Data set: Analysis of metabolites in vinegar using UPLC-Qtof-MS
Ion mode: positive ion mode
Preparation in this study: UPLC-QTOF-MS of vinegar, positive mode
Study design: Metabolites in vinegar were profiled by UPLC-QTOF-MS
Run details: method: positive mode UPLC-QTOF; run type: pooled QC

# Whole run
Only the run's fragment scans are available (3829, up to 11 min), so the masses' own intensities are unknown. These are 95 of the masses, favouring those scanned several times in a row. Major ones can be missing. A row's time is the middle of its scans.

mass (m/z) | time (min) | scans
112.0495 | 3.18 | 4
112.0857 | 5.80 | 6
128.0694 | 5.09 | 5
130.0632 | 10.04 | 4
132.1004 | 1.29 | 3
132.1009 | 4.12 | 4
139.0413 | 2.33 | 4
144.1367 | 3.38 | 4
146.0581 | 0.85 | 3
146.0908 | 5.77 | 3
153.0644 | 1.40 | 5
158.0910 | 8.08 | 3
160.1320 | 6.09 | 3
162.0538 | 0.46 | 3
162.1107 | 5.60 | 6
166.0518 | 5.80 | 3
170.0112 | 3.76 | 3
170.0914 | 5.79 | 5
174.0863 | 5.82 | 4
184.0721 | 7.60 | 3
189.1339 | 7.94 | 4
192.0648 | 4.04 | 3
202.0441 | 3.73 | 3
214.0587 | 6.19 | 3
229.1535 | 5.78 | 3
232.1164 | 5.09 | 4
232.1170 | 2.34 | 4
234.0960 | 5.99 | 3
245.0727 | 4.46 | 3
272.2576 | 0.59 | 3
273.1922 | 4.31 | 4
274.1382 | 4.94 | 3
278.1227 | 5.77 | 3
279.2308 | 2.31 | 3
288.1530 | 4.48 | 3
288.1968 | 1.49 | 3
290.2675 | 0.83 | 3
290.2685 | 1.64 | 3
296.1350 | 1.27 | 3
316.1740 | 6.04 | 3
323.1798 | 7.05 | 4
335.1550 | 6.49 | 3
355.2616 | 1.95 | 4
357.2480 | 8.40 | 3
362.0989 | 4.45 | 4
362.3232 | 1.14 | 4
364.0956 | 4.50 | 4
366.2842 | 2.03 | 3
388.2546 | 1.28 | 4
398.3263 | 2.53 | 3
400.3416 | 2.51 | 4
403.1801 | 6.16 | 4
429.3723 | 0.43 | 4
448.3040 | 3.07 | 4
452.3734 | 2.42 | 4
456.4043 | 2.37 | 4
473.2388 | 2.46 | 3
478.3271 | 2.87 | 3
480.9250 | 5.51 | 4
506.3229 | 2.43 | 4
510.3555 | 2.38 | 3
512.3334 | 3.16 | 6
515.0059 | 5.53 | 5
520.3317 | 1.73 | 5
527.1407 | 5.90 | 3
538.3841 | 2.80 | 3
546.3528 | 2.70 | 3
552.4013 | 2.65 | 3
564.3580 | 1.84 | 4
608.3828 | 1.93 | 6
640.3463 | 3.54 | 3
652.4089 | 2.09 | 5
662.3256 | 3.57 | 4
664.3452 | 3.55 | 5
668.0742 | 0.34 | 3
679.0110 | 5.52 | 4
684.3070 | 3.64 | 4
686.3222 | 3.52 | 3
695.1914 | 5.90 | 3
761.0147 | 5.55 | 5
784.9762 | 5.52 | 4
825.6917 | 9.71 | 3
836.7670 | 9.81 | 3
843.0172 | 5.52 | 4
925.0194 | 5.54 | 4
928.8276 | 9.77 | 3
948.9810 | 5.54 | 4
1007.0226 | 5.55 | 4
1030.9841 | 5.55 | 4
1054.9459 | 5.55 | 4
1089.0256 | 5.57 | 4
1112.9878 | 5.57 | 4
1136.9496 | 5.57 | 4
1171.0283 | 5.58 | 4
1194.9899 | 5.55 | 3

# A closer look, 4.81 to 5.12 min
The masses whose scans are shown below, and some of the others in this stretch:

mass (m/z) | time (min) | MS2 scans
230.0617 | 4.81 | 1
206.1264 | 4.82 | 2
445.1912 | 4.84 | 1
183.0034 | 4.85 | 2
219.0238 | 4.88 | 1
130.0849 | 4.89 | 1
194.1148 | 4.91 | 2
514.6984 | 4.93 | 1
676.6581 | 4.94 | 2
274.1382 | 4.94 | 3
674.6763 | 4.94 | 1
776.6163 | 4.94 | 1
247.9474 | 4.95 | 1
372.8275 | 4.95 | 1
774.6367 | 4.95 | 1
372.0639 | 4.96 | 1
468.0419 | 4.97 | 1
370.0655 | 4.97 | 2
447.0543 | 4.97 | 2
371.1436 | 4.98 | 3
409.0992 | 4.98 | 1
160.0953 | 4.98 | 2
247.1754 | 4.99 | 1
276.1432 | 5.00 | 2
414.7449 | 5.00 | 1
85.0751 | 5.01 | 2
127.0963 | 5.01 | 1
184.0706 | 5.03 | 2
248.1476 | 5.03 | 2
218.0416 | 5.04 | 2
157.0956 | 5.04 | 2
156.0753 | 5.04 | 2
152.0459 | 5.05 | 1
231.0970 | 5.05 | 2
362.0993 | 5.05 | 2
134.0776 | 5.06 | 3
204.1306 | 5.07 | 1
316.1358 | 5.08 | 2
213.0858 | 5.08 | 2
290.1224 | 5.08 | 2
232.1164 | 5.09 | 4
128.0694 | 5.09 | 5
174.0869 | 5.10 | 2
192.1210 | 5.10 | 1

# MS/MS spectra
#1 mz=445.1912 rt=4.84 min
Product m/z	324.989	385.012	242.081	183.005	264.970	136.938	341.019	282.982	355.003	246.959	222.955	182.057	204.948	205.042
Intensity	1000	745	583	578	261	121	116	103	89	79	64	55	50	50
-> Likely metal adduct ion.

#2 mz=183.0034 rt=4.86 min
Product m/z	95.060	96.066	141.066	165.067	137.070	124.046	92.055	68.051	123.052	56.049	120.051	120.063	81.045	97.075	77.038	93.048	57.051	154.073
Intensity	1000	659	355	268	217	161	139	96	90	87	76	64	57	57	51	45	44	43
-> Not annotated.

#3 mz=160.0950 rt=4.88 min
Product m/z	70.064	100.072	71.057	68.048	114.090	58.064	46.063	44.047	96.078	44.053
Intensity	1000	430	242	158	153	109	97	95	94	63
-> Ion C7H14NO3+, likely [M+H]+ of C7H13NO3; structure open.
Ranked candidates for C7H13NO3 [M+H]+: methyl 2-morpholin-4-ylacetate, COC(=O)CN1CCOCC1, p=9%; Medicanine, O=C(O)C1CCN1CCCO, p=3%; something else, p=88%
Assigned peaks: m/z 46.063 C2H8N+; m/z 58.064 C3H8N+; m/z 68.048 C4H6N+ loss of C3H8O3; m/z 70.064 C4H8N+ loss of C3H6O3; m/z 114.090 C6H12NO+ loss of CH2O2

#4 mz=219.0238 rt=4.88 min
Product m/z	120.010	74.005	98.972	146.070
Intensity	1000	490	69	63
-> Candidate ion formulas, none certain: C7H11N2O2S2+, score 0.32.

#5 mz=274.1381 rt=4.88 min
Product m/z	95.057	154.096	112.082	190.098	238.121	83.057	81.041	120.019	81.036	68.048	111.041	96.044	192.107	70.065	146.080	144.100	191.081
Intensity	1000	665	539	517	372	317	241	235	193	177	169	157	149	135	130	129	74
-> Ion C11H20N3O5+, likely [M+H]+ of C11H19N3O5; structure open.

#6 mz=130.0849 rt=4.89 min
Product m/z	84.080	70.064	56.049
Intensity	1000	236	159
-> Tentatively Pipecolic acid, O=C(O)C1CCCCN1 (C6H11NO2, [M+H]+). Likely class: Carboxylic acids and derivatives.
Ranked candidates for C6H11NO2 [M+H]+: Pipecolic acid, O=C(O)C1CCCCN1, p=61%; something else, p=39%
Assigned peaks: m/z 56.049 C3H6N+ loss of C3H6O2; m/z 70.064 C4H8N+ loss of C2H4O2; m/z 84.080 C5H10N+ loss of CH2O2

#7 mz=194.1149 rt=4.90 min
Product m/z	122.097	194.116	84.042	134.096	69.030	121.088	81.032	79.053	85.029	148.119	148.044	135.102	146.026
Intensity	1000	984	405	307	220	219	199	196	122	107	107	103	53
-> Ion C11H16NO2+, likely [M+H]+ of C11H15NO2; structure open. This scan alone may not settle the call.
Assigned peaks: m/z 79.053 C6H7+; m/z 81.032 C5H5O+; m/z 85.029 C4H5O2+; m/z 122.097 C8H12N+ loss of C3H4O2; m/z 134.096 C9H12N+ loss of C2H4O2; m/z 194.116 C11H16NO2+ precursor

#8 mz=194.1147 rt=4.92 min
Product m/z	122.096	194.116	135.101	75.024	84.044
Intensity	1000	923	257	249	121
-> Ion C11H16NO2+, likely [M+H]+ of C11H15NO2; structure open.
Assigned peaks: m/z 84.044 C4H6NO+; m/z 122.096 C8H12N+ loss of C3H4O2; m/z 194.116 C11H16NO2+ precursor

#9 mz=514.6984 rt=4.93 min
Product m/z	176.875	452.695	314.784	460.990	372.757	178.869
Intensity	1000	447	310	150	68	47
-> Likely inorganic or metal-containing ion.

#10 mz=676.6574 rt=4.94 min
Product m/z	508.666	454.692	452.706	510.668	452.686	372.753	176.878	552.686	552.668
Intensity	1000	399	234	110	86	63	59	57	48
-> Likely inorganic or metal-containing ion.

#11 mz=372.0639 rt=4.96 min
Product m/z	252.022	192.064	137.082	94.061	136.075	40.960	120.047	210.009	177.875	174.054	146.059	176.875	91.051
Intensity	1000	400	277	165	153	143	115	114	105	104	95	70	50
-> Candidate ion formulas, none certain: C17H14N3O5S+, score 0.28.

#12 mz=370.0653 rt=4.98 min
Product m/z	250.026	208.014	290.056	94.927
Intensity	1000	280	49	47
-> Precursor loses C6H10O5 to 208.014. Candidate ion formulas, none certain: C17H12N3O7+, score 0.16.

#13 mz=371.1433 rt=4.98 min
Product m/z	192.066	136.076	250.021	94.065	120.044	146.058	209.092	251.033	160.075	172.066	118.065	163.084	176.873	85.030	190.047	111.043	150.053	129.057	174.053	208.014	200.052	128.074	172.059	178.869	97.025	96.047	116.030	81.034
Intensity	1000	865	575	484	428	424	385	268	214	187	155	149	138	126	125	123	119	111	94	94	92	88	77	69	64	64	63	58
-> Ion C16H23N2O8+, likely [M+H]+ of C16H22N2O8; structure open. Likely class: Organooxygen compounds.
Ranked candidates for C16H22N2O8 [M+H]+: NC(CC(=O)c1ccccc1NC1OC(CO)C(O)C(O)C1O)C(=O)O, p=19%; Nc1ccccc1C(=O)CC(NC1OC(CO)C(O)C(O)C1O)C(=O)O (in silico), p=9%; Nc1ccccc1C(=O)CC(NCC(=O)C(O)C(O)C(O)CO)C(=O)O (in silico), p=3%; something else, p=69%
Assigned peaks: m/z 81.034 C5H5O+; m/z 85.030 C4H5O2+; m/z 94.065 C6H8N+; m/z 111.043 C6H7O2+; m/z 118.065 C8H8N+; m/z 120.044 C7H6NO+; m/z 136.076 C8H10NO+; m/z 146.058 C9H8NO+; m/z 150.053 C8H8NO2+; m/z 160.075 C10H10NO+; m/z 163.084 C9H11N2O+; m/z 172.059 C7H10NO4+; m/z 174.053 C10H8NO2+; m/z 192.066 C10H10NO3+; m/z 209.092 C10H13N2O3+

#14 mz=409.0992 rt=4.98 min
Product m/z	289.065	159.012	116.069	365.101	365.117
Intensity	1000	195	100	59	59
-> Appears at about the same time as scan 13, and together they fit one molecule, C16H22N2O8, as [M+H]+ there and [M+K]+ here. So this ion is probably C16H22KN2O8+.
Assigned peaks: m/z 116.069 C5H10NO2+

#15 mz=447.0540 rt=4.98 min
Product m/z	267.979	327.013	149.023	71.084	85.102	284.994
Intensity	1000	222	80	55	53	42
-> Small ions: 85.102 C6H13+, 71.084 C5H11+. Candidate ion formulas, none certain: C17H21O10P2+, score 0.10.

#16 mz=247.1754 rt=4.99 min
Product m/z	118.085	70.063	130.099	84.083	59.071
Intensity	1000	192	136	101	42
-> Small ions: 118.085 C5H12NO2+. Candidate ion formulas, none certain: C10H23N4O3+, score 0.19.

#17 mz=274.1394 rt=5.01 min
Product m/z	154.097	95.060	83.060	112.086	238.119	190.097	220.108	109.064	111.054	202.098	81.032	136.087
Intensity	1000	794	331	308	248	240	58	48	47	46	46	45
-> Ion C11H20N3O5+, likely [M+H]+ of C11H19N3O5; structure open.
Assigned peaks: m/z 81.032 C5H5O+; m/z 83.060 C4H7N2+; m/z 95.060 C5H7N2+; m/z 109.064 C7H9O+; m/z 111.054 C5H7N2O+; m/z 112.086 C5H10N3+; m/z 136.087 C7H10N3+; m/z 154.097 C7H12N3O+; m/z 190.097 C10H12N3O+; m/z 202.098 C11H12N3O+; m/z 220.108 C11H14N3O2+ loss of 3 H2O; m/z 238.119 C11H16N3O3+ loss of 2 H2O

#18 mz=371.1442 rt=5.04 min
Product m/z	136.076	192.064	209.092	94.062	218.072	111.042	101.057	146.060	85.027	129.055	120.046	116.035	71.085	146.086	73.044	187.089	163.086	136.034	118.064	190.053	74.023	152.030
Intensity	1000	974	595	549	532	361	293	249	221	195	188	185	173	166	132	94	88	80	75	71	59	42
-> Ion C16H23N2O8+, likely [M+H]+ of C16H22N2O8; structure open. Likely class: Organooxygen compounds. This scan alone may not settle the call.
Ranked candidates for C16H22N2O8 [M+H]+: NC(CC(=O)c1ccccc1NC1OC(CO)C(O)C(O)C1O)C(=O)O, p=17%; Nc1ccccc1C(=O)CC(NC1OC(CO)C(O)C(O)C1O)C(=O)O (in silico), p=8%; Nc1ccccc1C(=O)CC(NCC(=O)C(O)C(O)C(O)CO)C(=O)O (in silico), p=3%; something else, p=72%
Assigned peaks: m/z 71.085 C5H11+; m/z 74.023 C2H4NO2+; m/z 85.027 C4H5O2+; m/z 111.042 C6H7O2+; m/z 116.035 C4H6NO3+; m/z 118.064 C8H8N+; m/z 129.055 C6H9O3+; m/z 136.076 C8H10NO+; m/z 146.060 C9H8NO+; m/z 163.086 C9H11N2O+; m/z 192.064 C10H10NO3+; m/z 209.092 C10H13N2O3+

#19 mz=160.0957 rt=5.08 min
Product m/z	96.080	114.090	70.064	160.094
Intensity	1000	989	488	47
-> Ion C7H14NO3+, likely [M+H]+ of C7H13NO3; structure open. Likely class: Carboxylic acids and derivatives.
Assigned peaks: m/z 70.064 C4H8N+ loss of C3H6O3; m/z 96.080 C6H10N+ loss of CH2O2 + H2O; m/z 114.090 C6H12NO+ loss of CH2O2

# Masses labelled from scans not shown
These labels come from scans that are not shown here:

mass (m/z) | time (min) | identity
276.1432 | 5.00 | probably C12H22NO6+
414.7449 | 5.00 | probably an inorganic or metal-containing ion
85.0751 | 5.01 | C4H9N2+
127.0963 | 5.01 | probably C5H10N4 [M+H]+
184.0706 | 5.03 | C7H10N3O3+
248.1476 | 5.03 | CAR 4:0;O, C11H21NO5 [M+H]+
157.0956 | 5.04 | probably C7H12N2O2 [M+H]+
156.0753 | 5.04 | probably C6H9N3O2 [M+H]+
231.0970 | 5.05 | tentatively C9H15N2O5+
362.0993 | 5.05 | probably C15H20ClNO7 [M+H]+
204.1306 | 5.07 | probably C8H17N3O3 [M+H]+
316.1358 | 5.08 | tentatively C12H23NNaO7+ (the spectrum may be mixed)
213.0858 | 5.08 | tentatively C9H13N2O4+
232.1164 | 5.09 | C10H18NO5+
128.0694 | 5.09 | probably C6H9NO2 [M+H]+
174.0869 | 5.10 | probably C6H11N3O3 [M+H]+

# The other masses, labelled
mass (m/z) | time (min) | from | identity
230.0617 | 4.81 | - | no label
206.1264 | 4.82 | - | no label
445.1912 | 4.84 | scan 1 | probably a metal adduct ion
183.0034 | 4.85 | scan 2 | no label
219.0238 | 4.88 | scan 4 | no label
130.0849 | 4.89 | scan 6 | tentatively Pipecolic acid, C6H11NO2 [M+H]+
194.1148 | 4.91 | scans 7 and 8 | probably C11H15NO2 [M+H]+
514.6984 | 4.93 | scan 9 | probably an inorganic or metal-containing ion
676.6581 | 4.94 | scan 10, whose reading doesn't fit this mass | no label
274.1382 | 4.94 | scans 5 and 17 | probably C11H19N3O5 [M+H]+
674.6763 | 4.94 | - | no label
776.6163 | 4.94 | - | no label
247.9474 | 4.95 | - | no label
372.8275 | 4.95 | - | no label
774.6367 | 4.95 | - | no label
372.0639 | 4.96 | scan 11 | no label
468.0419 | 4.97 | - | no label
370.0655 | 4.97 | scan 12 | no label
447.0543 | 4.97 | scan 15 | no label
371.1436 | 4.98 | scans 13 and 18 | probably C16H22N2O8 [M+H]+
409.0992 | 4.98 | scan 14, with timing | probably [M+K]+ of the molecule that gives 371.1436 (C16H22N2O8)
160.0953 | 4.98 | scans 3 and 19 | probably C7H13NO3 [M+H]+
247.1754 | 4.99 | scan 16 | no label
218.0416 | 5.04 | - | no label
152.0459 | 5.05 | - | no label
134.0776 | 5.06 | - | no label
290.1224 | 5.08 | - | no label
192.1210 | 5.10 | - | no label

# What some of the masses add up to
- At 4.98 min, 2 masses probably come from one molecule, C16H22N2O8: 371.1436 [M+H]+ and 409.0992 [M+K]+.